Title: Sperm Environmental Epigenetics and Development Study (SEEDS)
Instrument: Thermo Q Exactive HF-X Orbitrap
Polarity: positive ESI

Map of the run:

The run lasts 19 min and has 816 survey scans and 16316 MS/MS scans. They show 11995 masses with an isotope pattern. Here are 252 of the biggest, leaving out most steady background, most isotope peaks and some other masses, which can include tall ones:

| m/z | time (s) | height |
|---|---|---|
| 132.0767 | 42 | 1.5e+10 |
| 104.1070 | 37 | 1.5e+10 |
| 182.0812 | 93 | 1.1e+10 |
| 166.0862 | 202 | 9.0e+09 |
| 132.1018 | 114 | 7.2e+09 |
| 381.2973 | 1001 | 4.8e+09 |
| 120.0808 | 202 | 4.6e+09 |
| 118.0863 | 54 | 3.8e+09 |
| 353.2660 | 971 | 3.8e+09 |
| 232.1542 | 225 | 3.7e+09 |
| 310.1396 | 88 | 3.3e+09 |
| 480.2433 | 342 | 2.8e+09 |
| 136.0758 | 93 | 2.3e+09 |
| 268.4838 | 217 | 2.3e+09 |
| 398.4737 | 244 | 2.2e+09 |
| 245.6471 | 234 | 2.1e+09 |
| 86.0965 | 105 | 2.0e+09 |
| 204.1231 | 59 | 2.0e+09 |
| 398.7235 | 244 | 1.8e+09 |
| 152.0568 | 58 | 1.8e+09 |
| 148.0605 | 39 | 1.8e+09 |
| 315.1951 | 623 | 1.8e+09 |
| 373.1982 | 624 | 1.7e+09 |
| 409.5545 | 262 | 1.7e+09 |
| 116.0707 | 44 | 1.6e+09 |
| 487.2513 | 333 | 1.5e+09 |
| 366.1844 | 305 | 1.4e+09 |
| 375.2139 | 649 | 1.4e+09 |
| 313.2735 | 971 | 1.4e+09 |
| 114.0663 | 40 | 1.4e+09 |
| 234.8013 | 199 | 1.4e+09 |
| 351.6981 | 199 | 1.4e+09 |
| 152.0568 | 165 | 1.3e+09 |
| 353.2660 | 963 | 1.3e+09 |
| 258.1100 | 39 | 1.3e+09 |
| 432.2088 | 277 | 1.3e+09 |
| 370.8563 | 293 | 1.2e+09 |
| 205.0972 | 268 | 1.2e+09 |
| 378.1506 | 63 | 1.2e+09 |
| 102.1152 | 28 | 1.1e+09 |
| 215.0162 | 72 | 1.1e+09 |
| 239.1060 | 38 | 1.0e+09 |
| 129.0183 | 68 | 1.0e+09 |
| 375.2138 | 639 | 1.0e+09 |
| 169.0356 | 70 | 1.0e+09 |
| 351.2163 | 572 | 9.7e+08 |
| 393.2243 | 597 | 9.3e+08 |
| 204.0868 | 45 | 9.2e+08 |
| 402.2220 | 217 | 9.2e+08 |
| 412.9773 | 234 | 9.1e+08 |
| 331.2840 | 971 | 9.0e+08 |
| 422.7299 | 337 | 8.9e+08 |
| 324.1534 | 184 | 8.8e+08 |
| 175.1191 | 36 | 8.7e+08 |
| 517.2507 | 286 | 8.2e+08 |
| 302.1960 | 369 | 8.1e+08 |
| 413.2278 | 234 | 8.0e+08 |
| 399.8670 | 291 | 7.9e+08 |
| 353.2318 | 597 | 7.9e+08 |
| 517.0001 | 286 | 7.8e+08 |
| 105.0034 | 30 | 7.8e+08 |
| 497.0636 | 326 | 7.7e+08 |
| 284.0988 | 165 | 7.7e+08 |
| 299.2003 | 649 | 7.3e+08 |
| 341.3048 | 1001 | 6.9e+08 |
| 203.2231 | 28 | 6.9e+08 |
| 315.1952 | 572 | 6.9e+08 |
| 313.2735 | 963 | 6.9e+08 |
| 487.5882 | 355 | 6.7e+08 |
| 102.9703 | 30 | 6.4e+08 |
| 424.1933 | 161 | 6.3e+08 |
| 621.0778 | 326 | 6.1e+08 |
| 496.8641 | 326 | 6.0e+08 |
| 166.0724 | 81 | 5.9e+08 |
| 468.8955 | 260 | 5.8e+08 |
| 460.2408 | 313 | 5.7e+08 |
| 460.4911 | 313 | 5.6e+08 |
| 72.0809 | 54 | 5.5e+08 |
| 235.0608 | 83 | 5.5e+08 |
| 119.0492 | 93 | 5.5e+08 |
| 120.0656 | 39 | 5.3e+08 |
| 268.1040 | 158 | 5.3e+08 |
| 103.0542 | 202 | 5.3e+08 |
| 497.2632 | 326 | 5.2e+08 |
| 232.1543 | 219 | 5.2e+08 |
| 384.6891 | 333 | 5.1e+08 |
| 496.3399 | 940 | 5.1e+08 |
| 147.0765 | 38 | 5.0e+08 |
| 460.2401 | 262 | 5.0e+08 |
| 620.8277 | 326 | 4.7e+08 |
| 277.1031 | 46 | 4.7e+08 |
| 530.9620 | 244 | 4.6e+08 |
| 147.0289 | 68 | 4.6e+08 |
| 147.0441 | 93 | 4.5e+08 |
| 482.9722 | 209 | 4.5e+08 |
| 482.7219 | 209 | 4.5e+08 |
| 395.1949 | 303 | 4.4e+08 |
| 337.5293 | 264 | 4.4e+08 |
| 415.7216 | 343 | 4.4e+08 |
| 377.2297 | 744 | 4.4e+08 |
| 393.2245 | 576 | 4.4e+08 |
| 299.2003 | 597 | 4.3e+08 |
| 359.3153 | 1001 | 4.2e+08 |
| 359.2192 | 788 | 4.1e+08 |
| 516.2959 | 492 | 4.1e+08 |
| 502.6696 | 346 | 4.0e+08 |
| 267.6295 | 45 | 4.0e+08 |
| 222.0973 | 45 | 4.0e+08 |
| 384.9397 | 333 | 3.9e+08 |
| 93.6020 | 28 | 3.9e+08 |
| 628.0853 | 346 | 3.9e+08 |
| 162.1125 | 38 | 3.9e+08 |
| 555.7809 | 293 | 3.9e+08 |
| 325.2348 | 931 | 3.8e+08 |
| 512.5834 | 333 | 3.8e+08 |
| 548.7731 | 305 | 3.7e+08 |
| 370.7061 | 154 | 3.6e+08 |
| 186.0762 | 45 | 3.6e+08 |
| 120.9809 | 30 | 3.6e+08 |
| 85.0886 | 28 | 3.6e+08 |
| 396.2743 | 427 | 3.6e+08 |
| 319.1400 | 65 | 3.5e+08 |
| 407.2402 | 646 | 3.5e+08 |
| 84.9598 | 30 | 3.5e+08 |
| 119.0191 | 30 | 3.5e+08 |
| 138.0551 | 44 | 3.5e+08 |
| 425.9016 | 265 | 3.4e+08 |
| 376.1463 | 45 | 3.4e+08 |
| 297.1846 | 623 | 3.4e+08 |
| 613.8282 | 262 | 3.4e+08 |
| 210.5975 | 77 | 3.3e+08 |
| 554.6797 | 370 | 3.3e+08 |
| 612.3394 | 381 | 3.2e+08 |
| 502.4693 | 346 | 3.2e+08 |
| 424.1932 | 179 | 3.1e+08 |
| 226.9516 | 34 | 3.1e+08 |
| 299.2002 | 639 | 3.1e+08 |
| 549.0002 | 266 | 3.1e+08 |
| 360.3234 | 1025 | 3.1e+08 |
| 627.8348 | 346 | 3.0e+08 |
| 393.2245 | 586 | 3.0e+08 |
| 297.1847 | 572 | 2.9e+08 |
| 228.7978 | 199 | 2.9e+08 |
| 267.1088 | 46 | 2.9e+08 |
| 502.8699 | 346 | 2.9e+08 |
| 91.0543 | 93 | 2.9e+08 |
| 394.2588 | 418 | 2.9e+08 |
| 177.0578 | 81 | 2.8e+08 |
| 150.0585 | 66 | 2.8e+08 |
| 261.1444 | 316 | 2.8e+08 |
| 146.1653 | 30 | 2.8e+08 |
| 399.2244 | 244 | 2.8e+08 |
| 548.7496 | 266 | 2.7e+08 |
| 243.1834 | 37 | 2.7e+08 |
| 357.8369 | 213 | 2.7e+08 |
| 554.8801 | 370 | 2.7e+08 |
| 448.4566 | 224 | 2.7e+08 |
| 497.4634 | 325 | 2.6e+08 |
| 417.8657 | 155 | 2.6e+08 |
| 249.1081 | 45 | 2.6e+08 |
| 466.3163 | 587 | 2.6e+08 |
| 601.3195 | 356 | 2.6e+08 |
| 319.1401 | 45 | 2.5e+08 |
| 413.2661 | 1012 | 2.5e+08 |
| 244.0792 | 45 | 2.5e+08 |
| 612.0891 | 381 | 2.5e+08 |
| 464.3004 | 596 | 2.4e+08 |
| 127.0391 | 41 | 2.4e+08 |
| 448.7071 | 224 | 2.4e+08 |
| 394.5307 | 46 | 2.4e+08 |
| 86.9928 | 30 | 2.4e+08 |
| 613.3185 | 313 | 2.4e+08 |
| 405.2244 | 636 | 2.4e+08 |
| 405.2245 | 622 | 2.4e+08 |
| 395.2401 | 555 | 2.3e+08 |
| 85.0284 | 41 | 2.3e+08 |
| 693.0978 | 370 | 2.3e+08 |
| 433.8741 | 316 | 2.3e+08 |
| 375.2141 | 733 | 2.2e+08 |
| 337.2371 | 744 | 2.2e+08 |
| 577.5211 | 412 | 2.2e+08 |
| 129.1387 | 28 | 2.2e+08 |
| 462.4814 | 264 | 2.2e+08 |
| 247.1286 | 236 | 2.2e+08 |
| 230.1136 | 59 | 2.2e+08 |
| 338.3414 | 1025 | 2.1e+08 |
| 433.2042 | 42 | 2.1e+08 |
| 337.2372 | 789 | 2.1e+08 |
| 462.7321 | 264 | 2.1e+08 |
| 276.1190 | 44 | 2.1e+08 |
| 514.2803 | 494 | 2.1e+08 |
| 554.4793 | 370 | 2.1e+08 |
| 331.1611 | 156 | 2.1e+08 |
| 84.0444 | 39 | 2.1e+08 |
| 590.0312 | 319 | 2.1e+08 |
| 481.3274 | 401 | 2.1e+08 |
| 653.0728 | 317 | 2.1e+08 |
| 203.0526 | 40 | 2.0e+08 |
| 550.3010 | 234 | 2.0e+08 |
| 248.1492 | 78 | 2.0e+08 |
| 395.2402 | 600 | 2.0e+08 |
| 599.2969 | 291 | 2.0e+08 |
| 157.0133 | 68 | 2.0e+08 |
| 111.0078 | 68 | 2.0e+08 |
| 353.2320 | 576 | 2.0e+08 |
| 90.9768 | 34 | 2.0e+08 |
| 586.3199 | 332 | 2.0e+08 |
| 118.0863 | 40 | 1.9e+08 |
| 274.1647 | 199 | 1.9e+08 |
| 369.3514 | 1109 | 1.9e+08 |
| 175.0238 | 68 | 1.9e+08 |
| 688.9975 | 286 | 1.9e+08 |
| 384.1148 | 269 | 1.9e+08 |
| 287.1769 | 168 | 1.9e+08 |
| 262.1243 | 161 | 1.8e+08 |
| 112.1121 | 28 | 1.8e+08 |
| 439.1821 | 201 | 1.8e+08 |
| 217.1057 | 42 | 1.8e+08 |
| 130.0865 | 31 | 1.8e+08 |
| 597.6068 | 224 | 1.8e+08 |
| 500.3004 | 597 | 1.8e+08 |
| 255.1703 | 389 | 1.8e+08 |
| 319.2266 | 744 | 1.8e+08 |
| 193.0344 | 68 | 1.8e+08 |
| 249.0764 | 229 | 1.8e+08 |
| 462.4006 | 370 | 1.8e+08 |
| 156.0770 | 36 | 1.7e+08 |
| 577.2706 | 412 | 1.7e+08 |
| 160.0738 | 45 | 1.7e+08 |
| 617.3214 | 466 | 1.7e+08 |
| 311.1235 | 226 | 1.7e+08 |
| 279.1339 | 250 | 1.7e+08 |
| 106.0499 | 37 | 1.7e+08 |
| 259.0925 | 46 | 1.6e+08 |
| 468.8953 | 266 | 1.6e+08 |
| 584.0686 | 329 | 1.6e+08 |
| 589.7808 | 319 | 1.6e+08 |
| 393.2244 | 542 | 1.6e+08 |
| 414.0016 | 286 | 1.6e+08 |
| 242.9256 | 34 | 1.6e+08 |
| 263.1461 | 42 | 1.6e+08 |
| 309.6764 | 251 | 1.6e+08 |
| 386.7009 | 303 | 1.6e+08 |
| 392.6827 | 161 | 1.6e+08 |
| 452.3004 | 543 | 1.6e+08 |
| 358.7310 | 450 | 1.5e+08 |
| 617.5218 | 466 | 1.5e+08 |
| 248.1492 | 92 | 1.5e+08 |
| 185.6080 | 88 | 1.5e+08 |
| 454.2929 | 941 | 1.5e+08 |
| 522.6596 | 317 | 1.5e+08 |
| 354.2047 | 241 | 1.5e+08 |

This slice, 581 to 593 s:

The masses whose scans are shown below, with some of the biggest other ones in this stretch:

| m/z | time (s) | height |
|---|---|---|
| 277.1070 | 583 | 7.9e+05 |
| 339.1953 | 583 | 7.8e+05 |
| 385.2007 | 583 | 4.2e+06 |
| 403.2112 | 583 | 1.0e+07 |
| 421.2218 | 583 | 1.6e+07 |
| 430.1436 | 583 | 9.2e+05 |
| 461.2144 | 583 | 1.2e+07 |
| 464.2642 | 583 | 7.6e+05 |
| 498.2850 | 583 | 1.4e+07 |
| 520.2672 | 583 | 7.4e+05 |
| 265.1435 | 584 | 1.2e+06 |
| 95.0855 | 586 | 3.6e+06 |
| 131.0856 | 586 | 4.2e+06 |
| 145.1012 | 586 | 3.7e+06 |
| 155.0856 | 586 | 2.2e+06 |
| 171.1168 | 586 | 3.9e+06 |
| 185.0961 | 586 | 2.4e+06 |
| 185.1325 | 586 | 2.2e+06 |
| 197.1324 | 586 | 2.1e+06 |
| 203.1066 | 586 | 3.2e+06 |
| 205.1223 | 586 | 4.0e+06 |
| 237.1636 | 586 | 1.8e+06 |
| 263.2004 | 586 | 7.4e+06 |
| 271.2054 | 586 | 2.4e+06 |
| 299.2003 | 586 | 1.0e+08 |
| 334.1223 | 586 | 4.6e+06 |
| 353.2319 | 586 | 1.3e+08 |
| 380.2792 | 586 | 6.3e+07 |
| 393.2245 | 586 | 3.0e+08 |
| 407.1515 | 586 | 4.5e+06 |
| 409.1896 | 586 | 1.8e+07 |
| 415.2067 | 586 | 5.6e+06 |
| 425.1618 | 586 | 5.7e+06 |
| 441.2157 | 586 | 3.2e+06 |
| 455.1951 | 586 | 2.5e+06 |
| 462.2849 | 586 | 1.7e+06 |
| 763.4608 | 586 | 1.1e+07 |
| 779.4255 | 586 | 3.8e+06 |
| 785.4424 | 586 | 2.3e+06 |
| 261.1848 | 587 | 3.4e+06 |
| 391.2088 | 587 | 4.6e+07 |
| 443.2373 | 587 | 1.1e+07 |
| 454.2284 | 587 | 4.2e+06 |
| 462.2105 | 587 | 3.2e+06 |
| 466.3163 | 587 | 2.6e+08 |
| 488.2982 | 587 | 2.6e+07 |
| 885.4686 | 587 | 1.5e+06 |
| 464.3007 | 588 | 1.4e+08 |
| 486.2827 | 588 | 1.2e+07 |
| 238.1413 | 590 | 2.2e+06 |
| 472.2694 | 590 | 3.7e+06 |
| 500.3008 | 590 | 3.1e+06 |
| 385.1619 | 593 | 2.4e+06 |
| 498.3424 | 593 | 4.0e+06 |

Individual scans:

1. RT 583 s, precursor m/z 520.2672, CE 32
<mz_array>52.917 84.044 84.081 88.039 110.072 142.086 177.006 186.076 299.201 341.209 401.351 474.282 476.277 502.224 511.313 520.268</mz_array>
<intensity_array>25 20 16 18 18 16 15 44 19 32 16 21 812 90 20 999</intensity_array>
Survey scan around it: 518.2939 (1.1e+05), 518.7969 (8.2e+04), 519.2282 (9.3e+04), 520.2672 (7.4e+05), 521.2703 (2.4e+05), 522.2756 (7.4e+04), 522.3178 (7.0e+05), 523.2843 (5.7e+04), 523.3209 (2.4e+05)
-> C29H39NNaO6+; most likely C29H39NO6 as [M+Na]+. No structure assigned. Another ion of the same compound would help confirm this.
Peak formulas, by exact mass: 186.076: C8H12NO4+; 476.277: C28H39NNaO4+ loss of CO2; 520.268: C29H39NNaO6+ (precursor)

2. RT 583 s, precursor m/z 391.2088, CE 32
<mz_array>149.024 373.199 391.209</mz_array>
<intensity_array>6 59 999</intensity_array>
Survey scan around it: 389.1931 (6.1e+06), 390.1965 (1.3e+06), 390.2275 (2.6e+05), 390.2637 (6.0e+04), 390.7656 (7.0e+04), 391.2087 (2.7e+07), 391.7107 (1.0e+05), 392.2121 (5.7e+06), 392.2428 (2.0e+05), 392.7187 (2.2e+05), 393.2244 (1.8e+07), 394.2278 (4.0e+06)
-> C20H32NaO6+; most likely C20H32O6 as [M+Na]+. No structure assigned. Class: Fatty Acyls.
Peak formulas, by exact mass: 149.024: C8H5O3+; 373.199: C20H30NaO5+ loss of H2O; 391.209: C20H32NaO6+ (precursor)
Chance of each structure for C20H32O6 [M+Na]+: 7% 20-hydroxy-PGE2 (LMFA03010014), O=C(O)CCCC=CCC1C(=O)CC(O)C1C=CC(O)CCCCCO; 5% 19(R)-hydroxy Prostaglandin E2, CC(O)CCCC(O)C=CC1C(O)CC(=O)C1CC=CCCCC(=O)O; 4% 15S-hydroperoxy-PGE2, CCCCCC(C=CC1C(O)CC(=O)C1CC=CCCCC(=O)O)OO; 84% not listed

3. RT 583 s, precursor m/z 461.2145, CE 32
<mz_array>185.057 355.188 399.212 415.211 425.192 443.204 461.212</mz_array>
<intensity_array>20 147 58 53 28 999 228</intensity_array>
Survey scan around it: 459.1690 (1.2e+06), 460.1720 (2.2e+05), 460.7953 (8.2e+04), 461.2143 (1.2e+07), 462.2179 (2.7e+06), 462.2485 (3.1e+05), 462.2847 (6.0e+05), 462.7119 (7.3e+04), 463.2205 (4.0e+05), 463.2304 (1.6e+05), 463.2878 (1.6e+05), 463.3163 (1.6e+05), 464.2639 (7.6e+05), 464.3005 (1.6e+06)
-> C23H34NaO8+; most likely C23H34O8 as [M+Na]+. No structure assigned.
Peak formulas, by exact mass: 355.188: C20H28NaO4+ loss of C3H6O4; 443.204: C23H32NaO7+ loss of H2O; 461.212: C23H34NaO8+ (precursor)

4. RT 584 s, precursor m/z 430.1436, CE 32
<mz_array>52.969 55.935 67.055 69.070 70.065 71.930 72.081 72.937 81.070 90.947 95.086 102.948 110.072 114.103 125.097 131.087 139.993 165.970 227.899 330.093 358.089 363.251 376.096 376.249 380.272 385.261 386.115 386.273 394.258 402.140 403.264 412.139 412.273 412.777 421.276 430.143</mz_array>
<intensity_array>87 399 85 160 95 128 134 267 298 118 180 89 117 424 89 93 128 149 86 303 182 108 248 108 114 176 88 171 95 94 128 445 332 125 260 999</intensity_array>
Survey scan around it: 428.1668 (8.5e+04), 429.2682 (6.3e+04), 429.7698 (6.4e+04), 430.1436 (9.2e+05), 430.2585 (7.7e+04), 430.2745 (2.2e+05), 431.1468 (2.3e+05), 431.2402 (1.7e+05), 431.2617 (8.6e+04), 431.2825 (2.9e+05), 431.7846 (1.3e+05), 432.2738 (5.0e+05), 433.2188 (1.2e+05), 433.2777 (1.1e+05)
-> Low-mass fragments fit 114.103 C5H12N3+, 95.086 C7H11+, 81.070 C6H9+, 72.081 C4H10N+, 70.065 C4H8N+, 69.070 C5H9+, 67.055 C5H7+. Often a marker: 70.065 (proline immonium); isomers are possible. No confident formula. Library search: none.

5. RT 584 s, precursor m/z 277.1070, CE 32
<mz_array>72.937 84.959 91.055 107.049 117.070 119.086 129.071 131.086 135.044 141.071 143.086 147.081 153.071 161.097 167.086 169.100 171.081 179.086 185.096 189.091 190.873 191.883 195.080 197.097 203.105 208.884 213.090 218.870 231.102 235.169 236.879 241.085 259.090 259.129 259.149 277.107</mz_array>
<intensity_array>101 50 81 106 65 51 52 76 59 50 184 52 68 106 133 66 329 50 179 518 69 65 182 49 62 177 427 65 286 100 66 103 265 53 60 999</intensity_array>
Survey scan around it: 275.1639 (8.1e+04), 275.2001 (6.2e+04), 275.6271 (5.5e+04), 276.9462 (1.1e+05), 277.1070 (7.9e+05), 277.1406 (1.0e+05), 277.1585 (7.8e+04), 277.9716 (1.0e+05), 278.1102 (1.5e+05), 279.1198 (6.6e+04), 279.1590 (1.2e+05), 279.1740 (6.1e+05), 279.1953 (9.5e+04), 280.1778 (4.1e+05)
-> C15H17O5+; most likely C15H16O5 as [M+H]+. No structure assigned.
Peak formulas, by exact mass: 91.055: C7H7+ loss of C8H10O5; 107.049: C7H7O+ loss of C8H10O4; 117.070: C9H9+ loss of C6H8O5; 119.086: C9H11+ loss of C6H6O5; 129.071: C10H9+ loss of C5H8O5; 131.086: C10H11+ loss of C5H6O5; 135.044: C8H7O2+ loss of C7H10O3; 143.086: C11H11+ loss of C4H6O5; 147.081: C10H11O+ loss of C5H6O4; 153.071: C12H9+ loss of C3H8O5; 167.086: C13H11+ loss of C2H6O5; 171.081: C12H11O+ loss of C3H6O4; 179.086: C14H11+; 185.096: C13H13O+ loss of C2H4O4; 189.091: C12H13O2+ loss of C3H4O3; 195.080: C14H11O+; 231.102: C14H15O3+ loss of CH2O2; 277.107: C15H17O5+ (precursor)

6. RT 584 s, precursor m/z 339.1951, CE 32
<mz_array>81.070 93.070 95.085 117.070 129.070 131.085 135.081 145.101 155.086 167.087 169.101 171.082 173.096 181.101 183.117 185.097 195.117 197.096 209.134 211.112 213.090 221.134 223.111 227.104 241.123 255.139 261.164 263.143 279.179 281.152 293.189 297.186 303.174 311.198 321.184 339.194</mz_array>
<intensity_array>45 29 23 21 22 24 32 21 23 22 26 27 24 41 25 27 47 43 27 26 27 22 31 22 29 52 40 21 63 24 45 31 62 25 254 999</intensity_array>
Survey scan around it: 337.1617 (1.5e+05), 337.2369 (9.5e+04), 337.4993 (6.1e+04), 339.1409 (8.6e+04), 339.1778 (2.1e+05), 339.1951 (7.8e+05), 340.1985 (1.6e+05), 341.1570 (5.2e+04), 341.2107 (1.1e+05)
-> Mass differences fit H2O to 321.184, 2 H2O to 303.174, C2H2O to 297.186, CH2O2 to 293.189. Low-mass fragments fit 169.101 C13H13+, 155.086 C12H11+, 145.101 C11H13+, 135.081 C9H11O+, 131.085 C10H11+, 129.070 C10H9+, 117.070 C9H9+, 95.085 C7H11+, 93.070 C7H9+, 81.070 C6H9+. No confident formula. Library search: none.

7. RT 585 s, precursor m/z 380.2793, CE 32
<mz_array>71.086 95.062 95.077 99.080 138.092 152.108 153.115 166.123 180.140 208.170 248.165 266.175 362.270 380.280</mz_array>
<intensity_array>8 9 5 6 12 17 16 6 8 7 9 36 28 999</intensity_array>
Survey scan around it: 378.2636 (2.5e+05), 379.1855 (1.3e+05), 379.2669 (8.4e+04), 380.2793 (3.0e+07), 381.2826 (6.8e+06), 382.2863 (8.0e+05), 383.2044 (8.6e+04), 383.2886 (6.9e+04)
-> Ion formula C22H38NO4+; adduct and structure open.
Peak formulas, by exact mass: 71.086: C5H11+; 99.080: C6H11O+; 138.092: C8H12NO+; 152.108: C9H14NO+; 166.123: C10H16NO+; 208.170: C13H22NO+ loss of C9H16O3; 248.165: C15H22NO2+ loss of C7H16O2; 266.175: C15H24NO3+ loss of C7H14O; 362.270: C22H36NO3+ loss of H2O; 380.280: C22H38NO4+ (precursor)

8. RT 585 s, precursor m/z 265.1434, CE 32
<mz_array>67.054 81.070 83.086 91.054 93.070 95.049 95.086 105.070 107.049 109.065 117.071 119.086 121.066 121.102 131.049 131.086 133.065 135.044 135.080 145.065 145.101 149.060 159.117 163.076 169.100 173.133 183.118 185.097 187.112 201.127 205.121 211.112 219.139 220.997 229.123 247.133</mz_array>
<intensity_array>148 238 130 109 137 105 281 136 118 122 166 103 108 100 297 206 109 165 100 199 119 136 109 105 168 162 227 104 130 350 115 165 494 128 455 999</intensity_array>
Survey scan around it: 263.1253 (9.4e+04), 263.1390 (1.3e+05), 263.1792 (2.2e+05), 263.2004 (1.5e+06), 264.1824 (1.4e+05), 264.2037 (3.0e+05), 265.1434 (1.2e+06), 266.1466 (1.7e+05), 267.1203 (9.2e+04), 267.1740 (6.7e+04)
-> Ion formula C15H21O4+; adduct and structure open.
Peak formulas, by exact mass: 67.054: C5H7+ loss of C10H14O4; 81.070: C6H9+ loss of C9H12O4; 83.086: C6H11+ loss of C9H10O4; 91.054: C7H7+ loss of C8H14O4; 93.070: C7H9+ loss of C8H12O4; 95.049: C6H7O+ loss of C9H14O3; 95.086: C7H11+ loss of C8H10O4; 105.070: C8H9+ loss of C7H12O4; 107.049: C7H7O+ loss of C8H14O3; 109.065: C7H9O+ loss of C8H12O3; 117.071: C9H9+ loss of C6H12O4; 119.086: C9H11+ loss of C6H10O4; 121.066: C8H9O+ loss of C7H12O3; 121.102: C9H13+ loss of C6H8O4; 131.049: C9H7O+ loss of C6H14O3; 131.086: C10H11+ loss of C5H10O4; 133.065: C9H9O+ loss of C6H12O3; 135.044: C8H7O2+ loss of C7H14O2; 135.080: C9H11O+ loss of C6H10O3; 145.065: C10H9O+ loss of C5H12O3; 145.101: C11H13+ loss of C4H8O4; 149.060: C9H9O2+ loss of C6H12O2; 159.117: C12H15+ loss of C3H6O4; 163.076: C10H11O2+ loss of C5H10O2; 173.133: C13H17+ loss of C2H4O4; 183.118: C14H15+; 185.097: C13H13O+; 187.112: C13H15O+ loss of C2H6O3; 201.127: C14H17O+ loss of CH2O2 + H2O; 211.112: C15H15O+ loss of 3 H2O; 219.139: C14H19O2+ loss of CH2O2; 229.123: C15H17O2+ loss of 2 H2O; 247.133: C15H19O3+ loss of H2O

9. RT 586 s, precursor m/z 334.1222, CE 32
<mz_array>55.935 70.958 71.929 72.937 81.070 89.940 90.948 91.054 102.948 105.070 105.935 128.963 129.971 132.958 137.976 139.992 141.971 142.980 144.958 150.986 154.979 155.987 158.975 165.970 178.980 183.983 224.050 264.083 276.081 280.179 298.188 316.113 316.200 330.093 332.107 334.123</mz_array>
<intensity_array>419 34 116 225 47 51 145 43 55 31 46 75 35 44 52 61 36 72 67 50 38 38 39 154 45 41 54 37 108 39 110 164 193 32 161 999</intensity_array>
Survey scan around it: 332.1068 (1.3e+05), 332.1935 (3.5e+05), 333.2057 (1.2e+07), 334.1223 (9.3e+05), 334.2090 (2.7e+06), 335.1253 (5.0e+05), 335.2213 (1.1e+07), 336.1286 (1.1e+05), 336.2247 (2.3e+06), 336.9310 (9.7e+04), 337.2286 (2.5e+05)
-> Mass differences fit H2O to 316.113. Low-mass fragments fit 105.070 C8H9+, 91.054 C7H7+, 81.070 C6H9+. No confident formula. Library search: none. The spectrum may be mixed.

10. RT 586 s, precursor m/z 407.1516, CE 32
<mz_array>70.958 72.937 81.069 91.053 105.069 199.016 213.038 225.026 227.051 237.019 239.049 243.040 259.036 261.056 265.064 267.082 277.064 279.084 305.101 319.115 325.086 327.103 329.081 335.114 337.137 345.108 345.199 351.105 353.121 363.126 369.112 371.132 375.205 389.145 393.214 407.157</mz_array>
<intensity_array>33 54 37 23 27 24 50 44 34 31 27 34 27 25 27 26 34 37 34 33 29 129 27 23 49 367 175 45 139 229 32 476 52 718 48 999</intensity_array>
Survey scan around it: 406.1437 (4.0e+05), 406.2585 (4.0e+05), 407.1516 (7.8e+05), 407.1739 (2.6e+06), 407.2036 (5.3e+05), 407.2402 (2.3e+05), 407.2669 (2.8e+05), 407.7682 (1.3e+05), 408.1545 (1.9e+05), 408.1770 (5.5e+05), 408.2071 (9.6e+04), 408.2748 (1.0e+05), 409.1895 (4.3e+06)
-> Low-mass fragments fit 81.069 C6H9+. No confident formula. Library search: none. The spectrum may be mixed.

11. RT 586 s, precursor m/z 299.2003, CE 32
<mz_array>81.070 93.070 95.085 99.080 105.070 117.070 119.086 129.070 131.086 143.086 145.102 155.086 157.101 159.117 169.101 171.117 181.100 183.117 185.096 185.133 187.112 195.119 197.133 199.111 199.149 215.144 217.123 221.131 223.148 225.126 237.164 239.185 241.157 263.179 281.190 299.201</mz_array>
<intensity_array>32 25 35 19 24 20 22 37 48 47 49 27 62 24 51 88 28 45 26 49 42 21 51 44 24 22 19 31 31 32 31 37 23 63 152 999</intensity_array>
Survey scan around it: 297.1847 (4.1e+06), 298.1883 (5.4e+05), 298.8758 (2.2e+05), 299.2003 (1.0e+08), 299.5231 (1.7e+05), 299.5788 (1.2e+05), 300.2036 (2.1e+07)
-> Ion formula C20H27O2+; adduct and structure open.
Peak formulas, by exact mass: 81.070: C6H9+; 93.070: C7H9+; 95.085: C7H11+; 99.080: C6H11O+; 105.070: C8H9+ loss of C12H18O2; 117.070: C9H9+ loss of C11H18O2; 119.086: C9H11+ loss of C11H16O2; 129.070: C10H9+ loss of C10H18O2; 131.086: C10H11+ loss of C10H16O2; 143.086: C11H11+ loss of C9H16O2; 145.102: C11H13+ loss of C9H14O2; 155.086: C12H11+ loss of C8H16O2; 157.101: C12H13+ loss of C8H14O2; 159.117: C12H15+ loss of C8H12O2; 169.101: C13H13+ loss of C7H14O2; 171.117: C13H15+ loss of C7H12O2; 183.117: C14H15+ loss of C6H12O2; 185.096: C13H13O+ loss of C7H14O; 185.133: C14H17+ loss of C6H10O2; 187.112: C13H15O+ loss of C7H12O; 197.133: C15H17+ loss of C5H10O2; 199.111: C14H15O+ loss of C6H12O; 215.144: C15H19O+ loss of C5H8O; 217.123: C14H17O2+ loss of C6H10; 223.148: C17H19+ loss of C3H8O2; 237.164: C18H21+ loss of C2H6O2; 263.179: C20H23+ loss of 2 H2O; 281.190: C20H25O+ loss of H2O; 299.201: C20H27O2+ (precursor)

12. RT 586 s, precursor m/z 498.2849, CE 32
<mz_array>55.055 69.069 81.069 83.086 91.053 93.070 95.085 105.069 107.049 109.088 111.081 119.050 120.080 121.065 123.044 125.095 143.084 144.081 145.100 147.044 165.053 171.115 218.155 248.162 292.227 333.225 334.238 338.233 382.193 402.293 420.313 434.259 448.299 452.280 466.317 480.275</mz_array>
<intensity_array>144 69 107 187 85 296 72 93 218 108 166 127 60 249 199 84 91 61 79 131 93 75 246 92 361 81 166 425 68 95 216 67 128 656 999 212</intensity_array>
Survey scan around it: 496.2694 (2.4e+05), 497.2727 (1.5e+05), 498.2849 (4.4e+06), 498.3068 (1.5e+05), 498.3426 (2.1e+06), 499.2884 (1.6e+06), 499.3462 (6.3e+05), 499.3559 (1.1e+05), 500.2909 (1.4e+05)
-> Comes out with scan 1, and together they fit one molecule, C29H39NO6, as [M+Na]+ there and [M+H]+ here. The ion is then C29H40NO6+.
Peak formulas, by exact mass: 55.055: C4H7+; 69.069: C5H9+; 83.086: C6H11+; 93.070: C7H9+; 95.085: C7H11+; 107.049: C7H7O+; 111.081: C7H11O+; 119.050: C8H7O+; 121.065: C8H9O+; 123.044: C7H7O2+; 125.095: C8H13O+; 144.081: C10H10N+; 147.044: C9H7O2+; 218.155: C14H20NO+; 292.227: C18H30NO2+; 334.238: C20H32NO3+ loss of C9H8O3; 338.233: C19H32NO4+ loss of C10H8O2; 452.280: C28H38NO4+ loss of CH2O2; 480.275: C29H38NO5+ loss of H2O

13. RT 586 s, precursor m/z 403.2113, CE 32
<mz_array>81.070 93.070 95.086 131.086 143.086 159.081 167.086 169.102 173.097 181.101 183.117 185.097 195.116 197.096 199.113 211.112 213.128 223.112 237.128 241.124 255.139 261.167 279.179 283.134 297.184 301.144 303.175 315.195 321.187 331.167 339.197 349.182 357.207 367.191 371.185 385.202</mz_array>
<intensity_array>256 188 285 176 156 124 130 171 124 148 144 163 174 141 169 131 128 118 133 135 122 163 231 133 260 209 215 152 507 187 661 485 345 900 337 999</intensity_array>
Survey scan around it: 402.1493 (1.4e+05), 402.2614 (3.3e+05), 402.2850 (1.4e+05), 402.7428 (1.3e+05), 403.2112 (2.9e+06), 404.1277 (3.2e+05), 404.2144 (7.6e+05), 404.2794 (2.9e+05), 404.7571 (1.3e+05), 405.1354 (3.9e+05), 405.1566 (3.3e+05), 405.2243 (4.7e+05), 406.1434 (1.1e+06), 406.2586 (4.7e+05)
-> Mass differences fit H2O to 385.202, 2 H2O to 367.191, CH2O2 to 357.207, CH2O2 + H2O to 339.197. Low-mass fragments fit 167.086 C13H11+, 143.086 C11H11+, 131.086 C10H11+, 95.086 C7H11+, 93.070 C7H9+, 81.070 C6H9+. No confident formula. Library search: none.

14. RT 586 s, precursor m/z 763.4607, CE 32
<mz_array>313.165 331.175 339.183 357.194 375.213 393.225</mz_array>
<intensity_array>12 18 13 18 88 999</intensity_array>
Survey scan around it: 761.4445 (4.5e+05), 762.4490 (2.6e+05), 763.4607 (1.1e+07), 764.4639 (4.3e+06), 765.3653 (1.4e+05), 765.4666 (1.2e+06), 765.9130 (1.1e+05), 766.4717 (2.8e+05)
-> Ion formula C40H68NaO12+; adduct and structure open. This scan alone may not settle the call.
Peak formulas, by exact mass: 393.225: C20H34NaO6+

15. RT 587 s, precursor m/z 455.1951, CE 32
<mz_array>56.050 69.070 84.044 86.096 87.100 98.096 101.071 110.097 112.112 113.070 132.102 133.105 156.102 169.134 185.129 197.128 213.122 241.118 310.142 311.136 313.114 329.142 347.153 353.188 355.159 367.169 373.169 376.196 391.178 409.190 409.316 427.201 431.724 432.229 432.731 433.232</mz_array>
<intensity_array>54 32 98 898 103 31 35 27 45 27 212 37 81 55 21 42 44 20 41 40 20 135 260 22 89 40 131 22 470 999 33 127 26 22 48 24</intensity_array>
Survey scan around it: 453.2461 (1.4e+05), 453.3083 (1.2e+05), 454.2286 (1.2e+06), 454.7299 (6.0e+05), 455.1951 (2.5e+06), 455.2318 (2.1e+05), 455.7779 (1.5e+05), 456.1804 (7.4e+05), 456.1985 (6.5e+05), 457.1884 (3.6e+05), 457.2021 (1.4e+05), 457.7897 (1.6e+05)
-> Mass differences fit CO to 427.201, CH2O2 to 409.190. Low-mass fragments fit 169.134 C9H17N2O+, 132.102 C6H14NO2+, 86.096 C5H12N+, 84.044 C4H6NO+, 56.050 C3H6N+. Often a marker: 86.096 (leucine or isoleucine immonium); isomers are possible. Tentative formulas, best first: C20H31N4O6S+, score 0.12. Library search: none.

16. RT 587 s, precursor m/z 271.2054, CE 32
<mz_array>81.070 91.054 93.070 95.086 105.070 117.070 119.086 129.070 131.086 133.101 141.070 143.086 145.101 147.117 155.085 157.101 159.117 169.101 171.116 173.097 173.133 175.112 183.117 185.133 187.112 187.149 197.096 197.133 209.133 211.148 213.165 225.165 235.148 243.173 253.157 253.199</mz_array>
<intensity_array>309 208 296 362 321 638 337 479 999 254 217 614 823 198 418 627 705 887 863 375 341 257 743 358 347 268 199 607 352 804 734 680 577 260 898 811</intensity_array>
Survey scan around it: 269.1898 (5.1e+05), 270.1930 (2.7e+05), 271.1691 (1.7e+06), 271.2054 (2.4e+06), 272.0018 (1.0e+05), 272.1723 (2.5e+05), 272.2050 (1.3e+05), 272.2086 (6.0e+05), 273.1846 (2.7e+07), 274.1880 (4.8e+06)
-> Mass differences fit C2H4 to 243.173. Low-mass fragments fit 173.133 C13H17+, 169.101 C13H13+, 159.117 C12H15+, 157.101 C12H13+, 155.085 C12H11+, 147.117 C11H15+, 145.101 C11H13+, 143.086 C11H11+, 141.070 C11H9+, 133.101 C10H13+, 131.086 C10H11+, 129.070 C10H9+, 119.086 C9H11+, 117.070 C9H9+, 105.070 C8H9+, 95.086 C7H11+, 93.070 C7H9+, 91.054 C7H7+, 81.070 C6H9+. Often a marker: 91.054 (benzyl or tropylium); isomers are possible. No confident formula. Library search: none.

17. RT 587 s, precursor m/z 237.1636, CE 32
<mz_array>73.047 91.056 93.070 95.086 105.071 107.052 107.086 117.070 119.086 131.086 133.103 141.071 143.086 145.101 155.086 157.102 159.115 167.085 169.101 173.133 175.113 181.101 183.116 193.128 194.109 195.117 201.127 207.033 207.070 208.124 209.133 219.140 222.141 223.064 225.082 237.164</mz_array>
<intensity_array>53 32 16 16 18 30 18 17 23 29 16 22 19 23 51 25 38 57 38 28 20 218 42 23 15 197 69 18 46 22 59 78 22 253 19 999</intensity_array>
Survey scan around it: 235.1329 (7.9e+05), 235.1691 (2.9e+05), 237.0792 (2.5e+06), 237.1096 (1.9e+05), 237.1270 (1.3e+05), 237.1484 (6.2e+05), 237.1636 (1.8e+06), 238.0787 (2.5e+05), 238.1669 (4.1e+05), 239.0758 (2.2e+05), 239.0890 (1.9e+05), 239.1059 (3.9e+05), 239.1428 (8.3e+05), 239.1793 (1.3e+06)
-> Ion formula C18H21+; adduct and structure open. Possibly formed in the source. The spectrum may be mixed.
Peak formulas, by exact mass: 93.070: C7H9+ loss of C11H12; 95.086: C7H11+ loss of C11H10; 105.071: C8H9+ loss of C10H12; 107.086: C8H11+ loss of C10H10; 117.070: C9H9+ loss of C9H12; 119.086: C9H11+ loss of C9H10; 131.086: C10H11+ loss of C8H10; 143.086: C11H11+ loss of C7H10; 145.101: C11H13+ loss of C7H8; 155.086: C12H11+ loss of C6H10; 157.102: C12H13+ loss of C6H8; 167.085: C13H11+ loss of C5H10; 169.101: C13H13+ loss of C5H8; 173.133: C13H17+ loss of C5H4; 181.101: C14H13+ loss of C4H8; 183.116: C14H15+ loss of C4H6; 195.117: C15H15+ loss of C3H6; 209.133: C16H17+ loss of C2H4; 237.164: C18H21+ (precursor)

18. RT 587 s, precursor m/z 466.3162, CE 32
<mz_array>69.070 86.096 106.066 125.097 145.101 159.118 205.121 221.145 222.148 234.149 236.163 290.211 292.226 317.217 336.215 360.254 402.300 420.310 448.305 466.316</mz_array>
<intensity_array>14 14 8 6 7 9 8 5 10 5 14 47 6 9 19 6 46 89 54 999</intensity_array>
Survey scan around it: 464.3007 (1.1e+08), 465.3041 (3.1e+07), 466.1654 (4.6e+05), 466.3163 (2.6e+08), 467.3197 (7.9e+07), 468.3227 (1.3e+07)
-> Ion formula C26H44NO6+; adduct and structure open.
Peak formulas, by exact mass: 69.070: C5H9+; 86.096: C5H12N+; 106.066: C7H8N+; 125.097: C8H13O+; 145.101: C11H13+; 234.149: C14H20NO2+; 290.211: C18H28NO2+ loss of C8H16O4; 360.254: C22H34NO3+ loss of C4H10O3; 402.300: C25H40NO3+ loss of CH2O2 + H2O; 420.310: C25H42NO4+ loss of CH2O2; 448.305: C26H42NO5+ loss of H2O; 466.316: C26H44NO6+ (precursor)

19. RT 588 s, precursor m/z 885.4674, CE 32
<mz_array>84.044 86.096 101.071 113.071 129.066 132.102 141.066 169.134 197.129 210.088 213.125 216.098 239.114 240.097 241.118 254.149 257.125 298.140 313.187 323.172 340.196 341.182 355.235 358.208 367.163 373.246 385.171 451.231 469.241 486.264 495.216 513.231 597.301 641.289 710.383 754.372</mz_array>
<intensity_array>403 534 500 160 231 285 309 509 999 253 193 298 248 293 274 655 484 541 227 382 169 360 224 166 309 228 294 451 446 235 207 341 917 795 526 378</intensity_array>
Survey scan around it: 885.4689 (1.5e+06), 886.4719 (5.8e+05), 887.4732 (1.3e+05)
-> Low-mass fragments fit 169.134 C9H17N2O+, 141.066 C6H9N2O2+, 132.102 C6H14NO2+, 129.066 C5H9N2O2+, 113.071 C5H9N2O+, 101.071 C4H9N2O+, 86.096 C5H12N+, 84.044 C4H6NO+. Often a marker: 86.096 (leucine or isoleucine immonium), 84.044 (glutamate or glutamine fragment); isomers are possible. No confident formula. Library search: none.

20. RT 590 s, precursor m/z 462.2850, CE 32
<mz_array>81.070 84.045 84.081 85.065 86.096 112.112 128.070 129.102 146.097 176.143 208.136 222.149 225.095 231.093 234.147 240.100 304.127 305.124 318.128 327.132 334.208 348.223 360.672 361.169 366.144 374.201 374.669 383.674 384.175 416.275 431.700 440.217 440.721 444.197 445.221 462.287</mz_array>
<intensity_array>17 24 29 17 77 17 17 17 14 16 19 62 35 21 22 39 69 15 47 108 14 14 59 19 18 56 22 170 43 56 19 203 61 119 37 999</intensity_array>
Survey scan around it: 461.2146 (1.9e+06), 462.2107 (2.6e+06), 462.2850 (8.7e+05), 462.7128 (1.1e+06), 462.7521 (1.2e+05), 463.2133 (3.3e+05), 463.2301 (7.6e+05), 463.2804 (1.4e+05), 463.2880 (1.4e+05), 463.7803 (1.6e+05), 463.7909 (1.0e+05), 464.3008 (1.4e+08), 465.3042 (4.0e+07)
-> Tentative composition C26H40NO6+. This scan alone may not settle the call. The spectrum may be mixed.

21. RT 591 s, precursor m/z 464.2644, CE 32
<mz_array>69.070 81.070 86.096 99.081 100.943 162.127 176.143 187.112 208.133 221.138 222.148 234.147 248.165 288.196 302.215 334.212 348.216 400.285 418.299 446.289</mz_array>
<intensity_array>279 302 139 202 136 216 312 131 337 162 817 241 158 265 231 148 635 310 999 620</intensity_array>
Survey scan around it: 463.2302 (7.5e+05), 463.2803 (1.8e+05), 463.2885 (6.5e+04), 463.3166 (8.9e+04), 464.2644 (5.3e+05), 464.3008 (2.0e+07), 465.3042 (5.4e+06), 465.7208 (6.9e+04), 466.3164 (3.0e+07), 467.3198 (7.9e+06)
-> Low-mass fragments fit 99.081 C6H11O+, 86.096 C5H12N+, 81.070 C6H9+, 69.070 C5H9+. No confident formula. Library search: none. The spectrum may be mixed.

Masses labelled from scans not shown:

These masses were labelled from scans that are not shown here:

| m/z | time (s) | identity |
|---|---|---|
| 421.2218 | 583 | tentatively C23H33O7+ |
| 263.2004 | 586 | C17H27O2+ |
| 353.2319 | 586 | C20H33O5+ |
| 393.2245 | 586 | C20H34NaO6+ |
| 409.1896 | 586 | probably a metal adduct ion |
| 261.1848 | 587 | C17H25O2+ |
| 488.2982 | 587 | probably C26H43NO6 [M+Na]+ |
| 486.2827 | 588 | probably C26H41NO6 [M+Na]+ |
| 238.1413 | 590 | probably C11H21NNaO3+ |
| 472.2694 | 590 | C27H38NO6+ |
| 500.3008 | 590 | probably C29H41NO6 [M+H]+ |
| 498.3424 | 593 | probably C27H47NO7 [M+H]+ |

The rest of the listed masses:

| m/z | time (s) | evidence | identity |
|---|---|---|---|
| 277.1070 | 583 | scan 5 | probably C15H16O5 [M+H]+ |
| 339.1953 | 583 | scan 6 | unlabelled |
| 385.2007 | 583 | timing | probably [M+H-2H2O]+ of the molecule that gives 421.2218 (tentatively C23H32O7) |
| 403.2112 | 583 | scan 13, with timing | probably [M+H-H2O]+ of the molecule that gives 421.2218 (tentatively C23H32O7) |
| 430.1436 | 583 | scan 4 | unlabelled |
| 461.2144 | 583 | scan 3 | probably C23H34O8 [M+Na]+ |
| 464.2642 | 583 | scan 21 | unlabelled |
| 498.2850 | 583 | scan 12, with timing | probably [M+H]+ of the molecule that gives 520.2672 (C29H39NO6) |
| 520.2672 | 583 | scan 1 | probably C29H39NO6 [M+Na]+ |
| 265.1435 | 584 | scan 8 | C15H21O4+ |
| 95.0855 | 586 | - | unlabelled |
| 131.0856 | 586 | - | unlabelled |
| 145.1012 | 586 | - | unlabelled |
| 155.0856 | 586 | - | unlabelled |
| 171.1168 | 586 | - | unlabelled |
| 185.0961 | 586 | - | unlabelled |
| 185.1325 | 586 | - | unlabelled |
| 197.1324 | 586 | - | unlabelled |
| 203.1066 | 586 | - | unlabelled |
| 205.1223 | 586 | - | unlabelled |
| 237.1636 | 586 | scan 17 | probably C18H21+ (the spectrum may be mixed) |
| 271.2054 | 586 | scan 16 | unlabelled |
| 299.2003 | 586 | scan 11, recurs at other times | C20H27O2+ (perhaps background, or a peak's tail) |
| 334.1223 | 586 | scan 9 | unlabelled |
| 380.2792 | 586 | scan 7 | C22H38NO4+ |
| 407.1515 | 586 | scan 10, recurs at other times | unlabelled (perhaps background, or a peak's tail) |
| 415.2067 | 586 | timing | probably [M+2Na-H]+ of the molecule that gives 393.2245 (C20H34O6) |
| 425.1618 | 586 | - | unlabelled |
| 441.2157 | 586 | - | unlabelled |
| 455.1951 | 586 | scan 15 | unlabelled |
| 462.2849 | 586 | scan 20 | tentatively C26H40NO6+ (the spectrum may be mixed) |
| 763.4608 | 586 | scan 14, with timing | probably [2M+Na]+ of the molecule that gives 393.2245 (C20H34O6) |
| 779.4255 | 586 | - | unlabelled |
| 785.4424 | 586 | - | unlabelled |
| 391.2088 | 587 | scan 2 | probably C20H32O6 [M+Na]+ |
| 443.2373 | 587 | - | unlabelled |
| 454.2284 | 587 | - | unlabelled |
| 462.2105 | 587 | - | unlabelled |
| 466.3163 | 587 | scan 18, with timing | probably [M+H]+ of the molecule that gives 488.2982 (C26H43NO6) |
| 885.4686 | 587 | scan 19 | unlabelled |
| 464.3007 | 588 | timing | probably [M+H]+ of the molecule that gives 486.2827 (C26H41NO6) |
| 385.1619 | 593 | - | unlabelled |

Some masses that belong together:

- At 583 s, 2 masses probably come from one molecule, C29H39NO6: 520.2672 [M+Na]+ and 498.2850 [M+H]+.
- At 583 s, 3 masses probably come from one molecule, C23H32O7: 421.2218 [M+H]+, 403.2112 [M+H-H2O]+ and 385.2007 [M+H-2H2O]+.
- At 586 s, 3 masses probably come from one molecule, C20H34O6: 393.2245 [M+Na]+, 415.2067 [M+2Na-H]+ and 763.4608 [2M+Na]+.
- At 587 s, 2 masses probably come from one molecule, C26H43NO6: 488.2982 [M+Na]+ and 466.3163 [M+H]+.
- At 588 s, 2 masses probably come from one molecule, C26H41NO6: 486.2827 [M+Na]+ and 464.3007 [M+H]+.